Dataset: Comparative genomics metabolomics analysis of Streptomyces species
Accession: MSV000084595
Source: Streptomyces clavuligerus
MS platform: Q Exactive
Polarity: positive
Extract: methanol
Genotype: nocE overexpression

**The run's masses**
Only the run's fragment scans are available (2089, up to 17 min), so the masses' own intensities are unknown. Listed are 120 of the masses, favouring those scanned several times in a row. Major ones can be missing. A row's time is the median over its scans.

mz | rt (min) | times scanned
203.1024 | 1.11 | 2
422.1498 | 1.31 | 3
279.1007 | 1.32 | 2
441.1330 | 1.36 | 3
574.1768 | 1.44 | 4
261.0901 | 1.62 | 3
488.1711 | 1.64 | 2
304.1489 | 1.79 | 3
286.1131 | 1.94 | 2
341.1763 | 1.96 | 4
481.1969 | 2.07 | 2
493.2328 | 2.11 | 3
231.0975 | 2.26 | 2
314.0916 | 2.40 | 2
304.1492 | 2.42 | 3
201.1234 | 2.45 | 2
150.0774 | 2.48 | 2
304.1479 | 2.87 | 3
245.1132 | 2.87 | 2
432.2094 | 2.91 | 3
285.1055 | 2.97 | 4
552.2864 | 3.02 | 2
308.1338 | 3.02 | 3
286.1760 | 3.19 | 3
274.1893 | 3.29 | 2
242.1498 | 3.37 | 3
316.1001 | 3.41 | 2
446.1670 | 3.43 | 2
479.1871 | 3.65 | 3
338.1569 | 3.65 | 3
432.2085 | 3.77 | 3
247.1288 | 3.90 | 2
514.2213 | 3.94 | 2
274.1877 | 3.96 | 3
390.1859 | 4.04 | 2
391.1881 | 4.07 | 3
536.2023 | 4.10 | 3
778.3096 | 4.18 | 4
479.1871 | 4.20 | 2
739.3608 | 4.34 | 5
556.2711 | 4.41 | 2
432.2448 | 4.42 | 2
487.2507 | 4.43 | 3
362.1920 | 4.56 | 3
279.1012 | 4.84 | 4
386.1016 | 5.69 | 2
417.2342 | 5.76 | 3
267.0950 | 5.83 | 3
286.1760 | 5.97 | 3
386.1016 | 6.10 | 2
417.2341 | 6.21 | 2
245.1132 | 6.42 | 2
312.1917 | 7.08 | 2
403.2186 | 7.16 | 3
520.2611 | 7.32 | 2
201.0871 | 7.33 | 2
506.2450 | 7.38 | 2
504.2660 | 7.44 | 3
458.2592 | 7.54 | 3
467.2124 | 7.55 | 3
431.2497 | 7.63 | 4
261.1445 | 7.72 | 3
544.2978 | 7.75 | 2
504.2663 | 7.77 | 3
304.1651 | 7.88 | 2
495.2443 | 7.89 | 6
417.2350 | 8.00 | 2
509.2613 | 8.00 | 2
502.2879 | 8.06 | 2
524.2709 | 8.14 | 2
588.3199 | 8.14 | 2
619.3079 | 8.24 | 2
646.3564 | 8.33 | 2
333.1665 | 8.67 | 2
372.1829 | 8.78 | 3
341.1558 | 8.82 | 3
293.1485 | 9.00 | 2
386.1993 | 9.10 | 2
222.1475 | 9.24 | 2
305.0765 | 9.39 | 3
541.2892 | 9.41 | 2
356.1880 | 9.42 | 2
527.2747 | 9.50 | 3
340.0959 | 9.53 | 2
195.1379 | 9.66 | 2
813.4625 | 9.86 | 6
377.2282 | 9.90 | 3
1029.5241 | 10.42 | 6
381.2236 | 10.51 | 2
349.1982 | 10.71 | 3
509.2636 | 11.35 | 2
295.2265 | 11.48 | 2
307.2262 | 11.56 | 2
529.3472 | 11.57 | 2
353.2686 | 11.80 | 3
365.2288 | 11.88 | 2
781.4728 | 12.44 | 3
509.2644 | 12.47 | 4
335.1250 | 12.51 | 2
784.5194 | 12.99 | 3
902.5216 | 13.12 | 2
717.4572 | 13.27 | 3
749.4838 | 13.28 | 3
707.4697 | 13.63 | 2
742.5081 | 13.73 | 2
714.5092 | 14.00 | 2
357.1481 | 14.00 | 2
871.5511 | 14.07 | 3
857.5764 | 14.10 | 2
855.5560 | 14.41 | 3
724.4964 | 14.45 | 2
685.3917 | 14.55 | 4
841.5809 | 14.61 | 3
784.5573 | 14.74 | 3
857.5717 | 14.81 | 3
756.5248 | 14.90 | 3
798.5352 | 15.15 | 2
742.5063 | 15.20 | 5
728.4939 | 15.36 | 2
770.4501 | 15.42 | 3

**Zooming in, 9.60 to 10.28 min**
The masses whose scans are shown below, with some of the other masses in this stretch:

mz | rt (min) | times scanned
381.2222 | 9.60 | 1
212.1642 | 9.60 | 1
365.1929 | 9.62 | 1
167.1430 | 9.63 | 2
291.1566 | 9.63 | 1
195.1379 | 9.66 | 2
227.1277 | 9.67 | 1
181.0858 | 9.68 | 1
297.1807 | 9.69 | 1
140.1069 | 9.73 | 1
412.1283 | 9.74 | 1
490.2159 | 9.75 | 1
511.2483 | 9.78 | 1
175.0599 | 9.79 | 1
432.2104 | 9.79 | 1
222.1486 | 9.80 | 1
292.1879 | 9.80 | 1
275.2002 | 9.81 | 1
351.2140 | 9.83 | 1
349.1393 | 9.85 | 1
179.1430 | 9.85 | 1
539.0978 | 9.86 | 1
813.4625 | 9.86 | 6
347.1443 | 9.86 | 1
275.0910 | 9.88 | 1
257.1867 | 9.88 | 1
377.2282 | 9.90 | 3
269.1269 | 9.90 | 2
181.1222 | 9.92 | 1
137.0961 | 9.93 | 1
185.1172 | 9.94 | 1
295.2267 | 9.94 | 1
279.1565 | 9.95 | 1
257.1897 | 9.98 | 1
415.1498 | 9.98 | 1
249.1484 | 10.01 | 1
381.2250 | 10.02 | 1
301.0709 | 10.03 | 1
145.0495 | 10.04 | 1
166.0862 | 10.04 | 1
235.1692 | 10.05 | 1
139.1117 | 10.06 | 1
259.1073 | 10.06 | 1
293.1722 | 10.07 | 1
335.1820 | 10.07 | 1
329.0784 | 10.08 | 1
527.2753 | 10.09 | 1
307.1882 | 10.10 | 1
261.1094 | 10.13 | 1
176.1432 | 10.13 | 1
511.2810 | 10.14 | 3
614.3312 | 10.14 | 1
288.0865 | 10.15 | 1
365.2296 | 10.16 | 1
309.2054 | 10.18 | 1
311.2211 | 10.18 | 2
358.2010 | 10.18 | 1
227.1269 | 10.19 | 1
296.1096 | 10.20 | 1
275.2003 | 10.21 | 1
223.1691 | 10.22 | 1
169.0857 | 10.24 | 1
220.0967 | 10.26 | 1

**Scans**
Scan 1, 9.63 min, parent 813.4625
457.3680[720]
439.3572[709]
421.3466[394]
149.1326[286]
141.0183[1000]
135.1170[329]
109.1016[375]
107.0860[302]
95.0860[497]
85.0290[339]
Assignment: Tentatively Kudzusaponin SA1, CC1(C)CC2C3=CCC4C5(C)CCC(OC6OC(C(=O)O)C(O)C(O)C6OC6OC(CO)C(O)C(O)C6O)C(C)(CO)C5CCC4(C)C3(C)CCC2(C)C(O)C1O or a related isomer (C42H68O15, [M+H]+). Estimated probability 0.52.
Chance of each structure for C42H68O15 [M+H]+: 0.09 Kudzusaponin SA1, CC1(C)CC2C3=CCC4C5(C)CCC(OC6OC(C(=O)O)C(O)C(O)C6OC6OC(CO)C(O)C(O)C6O)C(C)(CO)C5CCC4(C)C3(C)CCC2(C)C(O)C1O; 0.05 CC1(CO)CCC2(CO)C(O)CC3(C)C(=CCC4C5(C)CCC(OC6OC(C(=O)O)C(O)C(OC7OC(CO)C(O)C(O)C7O)C6O)C(C)(C)C5CCC43C)C2C1; 0.86 not listed
Peak formulas, by exact mass: 85.0290 = C4H5O2+; 95.0860 = C7H11+; 107.0860 = C8H11+; 109.1016 = C8H13+; 135.1170 = C10H15+; 141.0183 = C6H5O4+; 149.1326 = C11H17+; 421.3466 = C30H45O+; 439.3572 = C30H47O2+; 457.3680 = C30H49O3+

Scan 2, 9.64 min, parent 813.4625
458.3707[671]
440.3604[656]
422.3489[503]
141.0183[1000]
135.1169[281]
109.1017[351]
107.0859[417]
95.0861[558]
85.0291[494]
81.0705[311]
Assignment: Low-mass fragments fit 135.1169 C10H15+, 109.1017 C8H13+, 107.0859 C8H11+, 95.0861 C7H11+, 85.0291 C4H5O2+, 81.0705 C6H9+.

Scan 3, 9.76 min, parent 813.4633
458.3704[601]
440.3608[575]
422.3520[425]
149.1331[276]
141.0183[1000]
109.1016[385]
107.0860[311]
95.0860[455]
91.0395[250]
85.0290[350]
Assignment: Low-mass fragments fit 149.1331 C11H17+, 109.1016 C8H13+, 107.0860 C8H11+, 95.0860 C7H11+, 91.0395 C3H7O3+, 85.0290 C4H5O2+.

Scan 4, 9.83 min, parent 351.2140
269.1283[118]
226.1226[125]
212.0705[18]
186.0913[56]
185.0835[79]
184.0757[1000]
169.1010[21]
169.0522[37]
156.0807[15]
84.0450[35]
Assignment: Unknown.

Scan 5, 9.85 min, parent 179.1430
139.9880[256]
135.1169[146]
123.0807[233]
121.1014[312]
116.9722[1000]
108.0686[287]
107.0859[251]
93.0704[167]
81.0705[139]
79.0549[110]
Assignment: The ion is C12H19O+. Much of the strong signal is not assigned to this ion.

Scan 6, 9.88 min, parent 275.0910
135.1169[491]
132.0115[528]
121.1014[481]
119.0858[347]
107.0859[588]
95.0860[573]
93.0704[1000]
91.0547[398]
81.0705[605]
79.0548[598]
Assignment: Best ion formula, uncertain: C15H15O5+.

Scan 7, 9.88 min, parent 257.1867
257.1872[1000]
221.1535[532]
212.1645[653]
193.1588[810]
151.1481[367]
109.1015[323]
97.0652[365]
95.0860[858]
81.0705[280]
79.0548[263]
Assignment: C13H25N2O3+; most likely C13H24N2O3 as [M+H]+. No structure assigned. A better scan would help confirm this. Estimated probability 0.82.
Peak formulas, by exact mass: 79.0548 = C6H7+; 81.0705 = C6H9+; 95.0860 = C7H11+; 97.0652 = C6H9O+; 109.1015 = C8H13+; 151.1481 = C11H19+; 212.1645 = C12H22NO2+ loss of CH3NO; 257.1872 = C13H25N2O3+ precursor

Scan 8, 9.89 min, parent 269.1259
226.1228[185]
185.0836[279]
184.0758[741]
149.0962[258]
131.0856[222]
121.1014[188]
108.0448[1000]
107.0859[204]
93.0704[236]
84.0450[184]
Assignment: Candidate ion formulas, none certain: C14H18N2NaO2+, score 0.08. Low-mass fragments fit 149.0962 C10H13O+, 131.0856 C10H11+, 121.1014 C9H13+, 108.0448 C6H6NO+, 107.0859 C8H11+, 93.0704 C7H9+, 84.0450 C4H6NO+.

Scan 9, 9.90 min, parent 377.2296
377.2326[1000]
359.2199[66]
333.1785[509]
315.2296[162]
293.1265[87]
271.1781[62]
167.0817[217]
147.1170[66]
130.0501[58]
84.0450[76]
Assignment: Neutral losses: H2O to 359.2199. Low-mass fragments fit 167.0817 C8H11N2O2+, 147.1170 C11H15+, 130.0501 C5H8NO3+, 84.0450 C4H6NO+.

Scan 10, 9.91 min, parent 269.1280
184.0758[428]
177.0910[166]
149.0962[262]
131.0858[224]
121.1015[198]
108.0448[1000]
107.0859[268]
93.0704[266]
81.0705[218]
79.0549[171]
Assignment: C16H17N2O2+ fits the precursor's mass; [M+H]+ of C16H16N2O2. Structure not assigned.
Peak formulas, by exact mass: 79.0549 = C6H7+; 81.0705 = C6H9+; 93.0704 = C7H9+; 107.0859 = C8H11+; 108.0448 = C6H6NO+; 121.1015 = C9H13+; 131.0858 = C10H11+; 149.0962 = C10H13O+; 177.0910 = C11H13O2+ loss of C5H4N2; 184.0758 = C12H10NO+ loss of C4H7NO

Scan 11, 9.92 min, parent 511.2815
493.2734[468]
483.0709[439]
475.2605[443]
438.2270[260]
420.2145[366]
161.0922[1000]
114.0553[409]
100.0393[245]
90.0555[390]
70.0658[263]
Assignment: C29H39N2O6+; most likely C29H38N2O6 as [M+H]+. No structure assigned. A better scan would help confirm this. Estimated probability 0.79.
Peak formulas, by exact mass: 70.0658 = C4H8N+; 90.0555 = C3H8NO2+; 100.0393 = C4H6NO2+; 114.0553 = C5H8NO2+; 161.0922 = C6H13N2O3+; 438.2270 = C26H32NO5+ loss of C3H7NO; 475.2605 = C29H35N2O4+ loss of 2 H2O

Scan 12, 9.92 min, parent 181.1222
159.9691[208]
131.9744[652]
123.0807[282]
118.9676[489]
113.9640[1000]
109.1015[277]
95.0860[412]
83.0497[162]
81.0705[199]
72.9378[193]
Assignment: The ion is C11H17O2+. Much of the strong signal is not assigned to this ion.

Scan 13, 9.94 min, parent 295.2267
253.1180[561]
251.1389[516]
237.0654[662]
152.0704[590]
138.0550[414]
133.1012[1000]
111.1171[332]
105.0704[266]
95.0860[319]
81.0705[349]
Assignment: Low-mass fragments fit 133.1012 C10H13+, 111.1171 C8H15+, 105.0704 C8H9+, 95.0860 C7H11+, 81.0705 C6H9+.

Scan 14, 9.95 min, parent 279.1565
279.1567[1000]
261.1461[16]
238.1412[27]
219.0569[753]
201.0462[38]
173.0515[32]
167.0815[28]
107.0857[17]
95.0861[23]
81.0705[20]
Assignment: Best ion formula, uncertain: C14H24NaO4+. A better scan would help confirm this.

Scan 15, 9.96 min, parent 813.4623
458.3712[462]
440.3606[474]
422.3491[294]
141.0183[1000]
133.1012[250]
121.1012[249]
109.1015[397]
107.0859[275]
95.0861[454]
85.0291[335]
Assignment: Tentatively Kudzusaponin SA1, CC1(C)CC2C3=CCC4C5(C)CCC(OC6OC(C(=O)O)C(O)C(O)C6OC6OC(CO)C(O)C(O)C6O)C(C)(CO)C5CCC4(C)C3(C)CCC2(C)C(O)C1O or a related isomer (C42H68O15, [M+H]+). Estimated probability 0.51.
Peak formulas, by exact mass: 85.0291 = C4H5O2+; 95.0861 = C7H11+; 107.0859 = C8H11+; 109.1015 = C8H13+; 121.1012 = C9H13+; 133.1012 = C10H13+; 141.0183 = C6H5O4+

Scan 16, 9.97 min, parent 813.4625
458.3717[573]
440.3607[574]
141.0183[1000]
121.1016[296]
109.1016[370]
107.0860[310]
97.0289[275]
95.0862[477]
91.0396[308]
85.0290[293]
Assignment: Low-mass fragments fit 121.1016 C9H13+, 109.1016 C8H13+, 107.0860 C8H11+, 97.0289 C5H5O2+, 95.0862 C7H11+, 91.0396 C3H7O3+, 85.0290 C4H5O2+.

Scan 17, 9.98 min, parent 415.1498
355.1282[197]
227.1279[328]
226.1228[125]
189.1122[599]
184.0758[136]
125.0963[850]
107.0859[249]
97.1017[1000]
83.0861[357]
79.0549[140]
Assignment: C21H23N2O7+; most likely C21H22N2O7 as [M+H]+. No structure assigned. A better scan would help confirm this. Estimated probability 0.82.
Chance of each structure for C21H22N2O7 [M+H]+: 0.13 Speradine C, CN1C(=O)C23OC(=O)C45OC(C)(O)C(O)C(=O)N4C(C)(C)C(Cc4cccc1c42)C35; 0.11 Penicamedine A, CC(=O)C1(O)C(=O)N2C(C)(C)C3Cc4cccc5c4C4(OC1(O)C2(O)C34)C(=O)N5C; 0.76 not listed
Peak formulas, by exact mass: 79.0549 = C6H7+; 83.0861 = C6H11+; 97.1017 = C7H13+; 107.0859 = C8H11+; 125.0963 = C8H13O+; 184.0758 = C12H10NO+; 189.1122 = C9H17O4+; 226.1228 = C15H16NO+

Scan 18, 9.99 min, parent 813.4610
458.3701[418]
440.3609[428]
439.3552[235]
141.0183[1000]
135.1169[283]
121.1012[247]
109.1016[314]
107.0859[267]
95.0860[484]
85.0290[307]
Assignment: Low-mass fragments fit 135.1169 C10H15+, 121.1012 C9H13+, 109.1016 C8H13+, 107.0859 C8H11+, 95.0860 C7H11+, 85.0290 C4H5O2+.

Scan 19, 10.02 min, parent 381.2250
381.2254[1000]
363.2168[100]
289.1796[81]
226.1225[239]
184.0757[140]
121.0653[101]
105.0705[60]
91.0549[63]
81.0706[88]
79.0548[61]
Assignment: Low-mass fragments fit 121.0653 C8H9O+, 105.0705 C8H9+, 91.0549 C7H7+, 81.0706 C6H9+, 79.0548 C6H7+.

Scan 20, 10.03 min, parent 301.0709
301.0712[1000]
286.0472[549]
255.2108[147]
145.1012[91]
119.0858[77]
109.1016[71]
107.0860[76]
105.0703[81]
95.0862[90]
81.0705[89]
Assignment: Best ion formula, uncertain: C16H13O6+.

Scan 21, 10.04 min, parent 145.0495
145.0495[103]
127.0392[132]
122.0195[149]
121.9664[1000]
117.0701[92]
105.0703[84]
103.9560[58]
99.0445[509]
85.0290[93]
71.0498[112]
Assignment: The ion is C6H9O4+.

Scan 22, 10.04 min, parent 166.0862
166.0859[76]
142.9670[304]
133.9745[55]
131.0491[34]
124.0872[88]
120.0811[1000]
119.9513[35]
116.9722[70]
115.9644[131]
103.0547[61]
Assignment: C9H12NO2+; most likely C9H11NO2 as [M+H]+. No structure assigned. Estimated probability 0.96. Likely class: Carboxylic acids and derivatives.
Chance of each structure for C9H11NO2 [M+H]+: 0.44 Phenylalanine, NC(Cc1ccccc1)C(=O)O; 0.56 not listed
Peak formulas, by exact mass: 103.0547 = C8H7+ loss of CH5NO2; 120.0811 = C8H10N+ loss of CH2O2; 166.0859 = C9H12NO2+ precursor

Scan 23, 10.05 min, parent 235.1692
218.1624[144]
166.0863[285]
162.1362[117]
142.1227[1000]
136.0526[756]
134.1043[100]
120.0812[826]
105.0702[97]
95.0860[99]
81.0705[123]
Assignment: Low-mass fragments fit 105.0702 C8H9+, 95.0860 C7H11+, 81.0705 C6H9+.

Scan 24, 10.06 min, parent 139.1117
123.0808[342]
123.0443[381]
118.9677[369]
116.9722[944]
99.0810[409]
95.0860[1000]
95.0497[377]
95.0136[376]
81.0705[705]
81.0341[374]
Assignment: Low-mass fragments fit 123.0808 C8H11O+, 99.0810 C6H11O+, 95.0860 C7H11+, 95.0497 C6H7O+, 81.0705 C6H9+, 81.0341 C5H5O+.

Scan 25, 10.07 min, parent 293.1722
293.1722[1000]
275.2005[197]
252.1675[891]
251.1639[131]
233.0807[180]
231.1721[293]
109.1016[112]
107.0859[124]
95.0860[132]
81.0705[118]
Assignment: Best ion formula, uncertain: C15H26NaO4+. A better scan would help confirm this.

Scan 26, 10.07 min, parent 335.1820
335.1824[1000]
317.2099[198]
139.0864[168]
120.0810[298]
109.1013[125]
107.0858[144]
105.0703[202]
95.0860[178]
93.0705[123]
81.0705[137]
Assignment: Low-mass fragments fit 139.0864 C7H11N2O+, 120.0810 C8H10N+, 109.1013 C8H13+, 107.0858 C8H11+, 105.0703 C8H9+, 95.0860 C7H11+, 93.0705 C7H9+, 81.0705 C6H9+.

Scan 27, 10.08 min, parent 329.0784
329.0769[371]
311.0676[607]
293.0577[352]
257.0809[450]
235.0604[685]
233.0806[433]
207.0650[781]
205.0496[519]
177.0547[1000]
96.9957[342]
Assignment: Neutral losses: H2O to 311.0676, 2 H2O to 293.0577.

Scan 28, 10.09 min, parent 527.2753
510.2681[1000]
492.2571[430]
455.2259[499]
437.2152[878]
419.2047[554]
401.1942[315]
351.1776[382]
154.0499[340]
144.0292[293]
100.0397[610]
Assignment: Best ion formula, uncertain: C29H39N2O7+.

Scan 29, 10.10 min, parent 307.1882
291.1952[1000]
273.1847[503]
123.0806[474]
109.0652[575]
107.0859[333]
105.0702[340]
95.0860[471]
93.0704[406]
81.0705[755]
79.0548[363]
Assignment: Low-mass fragments fit 123.0806 C8H11O+, 109.0652 C7H9O+, 107.0859 C8H11+, 105.0702 C8H9+, 95.0860 C7H11+, 93.0704 C7H9+, 81.0705 C6H9+, 79.0548 C6H7+.

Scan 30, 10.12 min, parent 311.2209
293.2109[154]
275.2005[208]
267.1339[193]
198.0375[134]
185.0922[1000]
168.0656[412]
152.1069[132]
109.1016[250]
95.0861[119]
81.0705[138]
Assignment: Neutral losses: H2O to 293.2109, 2 H2O to 275.2005. Low-mass fragments fit 109.1016 C8H13+, 95.0861 C7H11+, 81.0705 C6H9+.

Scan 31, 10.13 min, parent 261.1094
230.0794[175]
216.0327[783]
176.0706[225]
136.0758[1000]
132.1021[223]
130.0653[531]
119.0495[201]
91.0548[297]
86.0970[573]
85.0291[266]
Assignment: Low-mass fragments fit 136.0758 C8H10NO+, 132.1021 C6H14NO2+, 130.0653 C9H8N+, 91.0548 C7H7+, 86.0970 C5H12N+, 85.0291 C4H5O2+.

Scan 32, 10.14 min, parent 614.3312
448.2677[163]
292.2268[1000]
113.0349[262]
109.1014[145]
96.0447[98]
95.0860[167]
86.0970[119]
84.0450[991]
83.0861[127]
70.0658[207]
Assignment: Best ion formula, uncertain: C29H48N3O11+. Estimated probability 0.56.
Peak formulas, by exact mass: 70.0658 = C4H8N+; 83.0861 = C6H11+; 84.0450 = C4H6NO+; 86.0970 = C5H12N+; 95.0860 = C7H11+; 96.0447 = C5H6NO+; 109.1014 = C8H13+; 113.0349 = C4H5N2O2+; 292.2268 = C18H30NO2+

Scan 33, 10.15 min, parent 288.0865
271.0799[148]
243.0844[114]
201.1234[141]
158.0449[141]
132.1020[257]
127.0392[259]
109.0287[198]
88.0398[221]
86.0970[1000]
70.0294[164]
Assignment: Best ion formula, uncertain: C15H14NO5+.

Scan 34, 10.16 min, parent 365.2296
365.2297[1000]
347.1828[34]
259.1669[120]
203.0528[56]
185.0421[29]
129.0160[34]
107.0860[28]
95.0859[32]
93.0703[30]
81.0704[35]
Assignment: Low-mass fragments fit 107.0860 C8H11+, 95.0859 C7H11+, 93.0703 C7H9+, 81.0704 C6H9+.

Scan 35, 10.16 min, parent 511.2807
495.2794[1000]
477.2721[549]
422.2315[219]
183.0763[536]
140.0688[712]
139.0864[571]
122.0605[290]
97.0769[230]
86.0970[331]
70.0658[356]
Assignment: C29H39N2O6+; most likely C29H38N2O6 as [M+H]+. No structure assigned. A better scan would help confirm this. Estimated probability 0.73.
Chance of each structure for C29H38N2O6 [M+H]+: 0.15 Maltophilin, CCC1CC2CC3C4CC=CC(=O)NCCC(O)C5NC(=O)C(=C(O)C=CC4CC(=O)C3C2C1C)C5=O; 0.03 10-epi-FI-2, CCC1CC2CC3C4CC=CC(=O)NCCCC5NC(=O)C(=C(O)C=CC4CC(=O)C3C2(O)C1C)C5=O; 0.82 not listed
Peak formulas, by exact mass: 70.0658 = C4H8N+; 86.0970 = C5H12N+; 97.0769 = C5H9N2+; 122.0605 = C7H8NO+; 139.0864 = C7H11N2O+; 183.0763 = C8H11N2O3+

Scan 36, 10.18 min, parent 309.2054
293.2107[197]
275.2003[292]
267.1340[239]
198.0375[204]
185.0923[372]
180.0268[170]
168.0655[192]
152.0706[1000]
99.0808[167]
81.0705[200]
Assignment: Low-mass fragments fit 99.0808 C6H11O+, 81.0705 C6H9+.

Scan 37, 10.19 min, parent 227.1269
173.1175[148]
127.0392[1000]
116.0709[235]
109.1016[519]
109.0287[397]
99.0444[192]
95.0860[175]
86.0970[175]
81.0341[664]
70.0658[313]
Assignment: Neutral losses: C5H8O4 to 95.0860. Low-mass fragments fit 173.1175 C9H17O3+, 127.0392 C6H7O3+, 109.1016 C8H13+, 109.0287 C6H5O2+, 99.0444 C5H7O2+, 95.0860 C7H11+, 86.0970 C5H12N+, 81.0341 C5H5O+, 70.0658 C4H8N+.

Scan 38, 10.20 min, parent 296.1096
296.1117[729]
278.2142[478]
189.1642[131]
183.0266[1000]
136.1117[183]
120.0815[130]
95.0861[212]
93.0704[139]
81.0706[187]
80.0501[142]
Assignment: Low-mass fragments fit 120.0815 C8H10N+, 95.0861 C7H11+, 93.0704 C7H9+, 81.0706 C6H9+, 80.0501 C5H6N+.

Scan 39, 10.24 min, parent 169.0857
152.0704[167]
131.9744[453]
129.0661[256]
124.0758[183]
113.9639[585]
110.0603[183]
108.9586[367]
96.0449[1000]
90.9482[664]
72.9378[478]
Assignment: The ion is C9H13O3+. A better scan would help confirm this. Much of the strong signal is not assigned to this ion.

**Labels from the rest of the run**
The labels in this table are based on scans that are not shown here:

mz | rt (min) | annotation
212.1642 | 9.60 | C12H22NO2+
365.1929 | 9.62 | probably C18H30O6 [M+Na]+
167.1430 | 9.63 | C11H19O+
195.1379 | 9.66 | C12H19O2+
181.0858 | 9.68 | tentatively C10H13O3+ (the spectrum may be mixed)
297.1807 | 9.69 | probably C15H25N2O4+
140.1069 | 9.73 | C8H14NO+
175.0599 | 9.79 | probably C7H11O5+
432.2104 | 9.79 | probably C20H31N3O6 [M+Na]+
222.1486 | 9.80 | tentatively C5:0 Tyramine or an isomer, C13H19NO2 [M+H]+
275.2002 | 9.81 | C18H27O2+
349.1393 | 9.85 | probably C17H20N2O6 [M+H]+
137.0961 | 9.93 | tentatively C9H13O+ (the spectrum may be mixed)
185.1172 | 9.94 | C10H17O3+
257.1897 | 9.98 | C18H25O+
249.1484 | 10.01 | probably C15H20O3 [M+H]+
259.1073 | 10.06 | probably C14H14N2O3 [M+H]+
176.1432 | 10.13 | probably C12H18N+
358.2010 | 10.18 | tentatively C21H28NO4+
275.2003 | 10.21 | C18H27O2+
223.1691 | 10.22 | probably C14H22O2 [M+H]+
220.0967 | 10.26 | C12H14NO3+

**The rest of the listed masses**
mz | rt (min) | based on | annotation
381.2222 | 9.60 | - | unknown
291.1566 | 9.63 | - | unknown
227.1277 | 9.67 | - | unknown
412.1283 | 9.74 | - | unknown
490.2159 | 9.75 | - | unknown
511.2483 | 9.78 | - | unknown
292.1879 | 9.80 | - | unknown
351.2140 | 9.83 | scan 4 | unknown
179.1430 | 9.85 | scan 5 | probably C12H19O+ (the spectrum may be mixed)
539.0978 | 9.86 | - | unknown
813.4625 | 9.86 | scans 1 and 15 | tentatively Kudzusaponin SA1 or an isomer, C42H68O15 [M+H]+
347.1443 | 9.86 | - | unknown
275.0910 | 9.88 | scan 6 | tentatively C15H15O5+
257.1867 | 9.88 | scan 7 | probably C13H24N2O3 [M+H]+
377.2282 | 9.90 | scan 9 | unknown
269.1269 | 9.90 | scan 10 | probably C16H16N2O2 [M+H]+
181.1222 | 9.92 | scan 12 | probably C11H17O2+ (the spectrum may be mixed)
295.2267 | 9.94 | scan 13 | unknown
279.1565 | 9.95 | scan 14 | tentatively C14H24NaO4+
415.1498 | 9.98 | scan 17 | probably C21H22N2O7 [M+H]+
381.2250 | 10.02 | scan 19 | unknown
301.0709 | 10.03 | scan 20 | tentatively C16H13O6+
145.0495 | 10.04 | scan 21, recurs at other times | probably C6H9O4+ (perhaps background, or a peak's tail)
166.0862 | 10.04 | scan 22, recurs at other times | probably C9H11NO2 [M+H]+ (perhaps background, or a peak's tail)
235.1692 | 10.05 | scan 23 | unknown
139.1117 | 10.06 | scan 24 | unknown
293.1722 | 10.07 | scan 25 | tentatively C15H26NaO4+
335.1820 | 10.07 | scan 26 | unknown
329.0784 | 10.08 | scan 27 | unknown
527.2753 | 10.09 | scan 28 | tentatively C29H39N2O7+
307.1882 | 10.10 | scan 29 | unknown
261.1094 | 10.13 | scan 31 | unknown
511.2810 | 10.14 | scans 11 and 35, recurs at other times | probably C29H38N2O6 [M+H]+ (perhaps background, or a peak's tail)
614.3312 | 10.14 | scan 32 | tentatively C29H48N3O11+
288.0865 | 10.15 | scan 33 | tentatively C15H14NO5+
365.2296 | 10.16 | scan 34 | unknown
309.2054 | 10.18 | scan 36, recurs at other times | unknown (perhaps background, or a peak's tail)
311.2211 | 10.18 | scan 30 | unknown
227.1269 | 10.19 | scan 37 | unknown
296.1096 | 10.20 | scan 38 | unknown
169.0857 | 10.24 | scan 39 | probably C9H13O3+ (the spectrum may be mixed)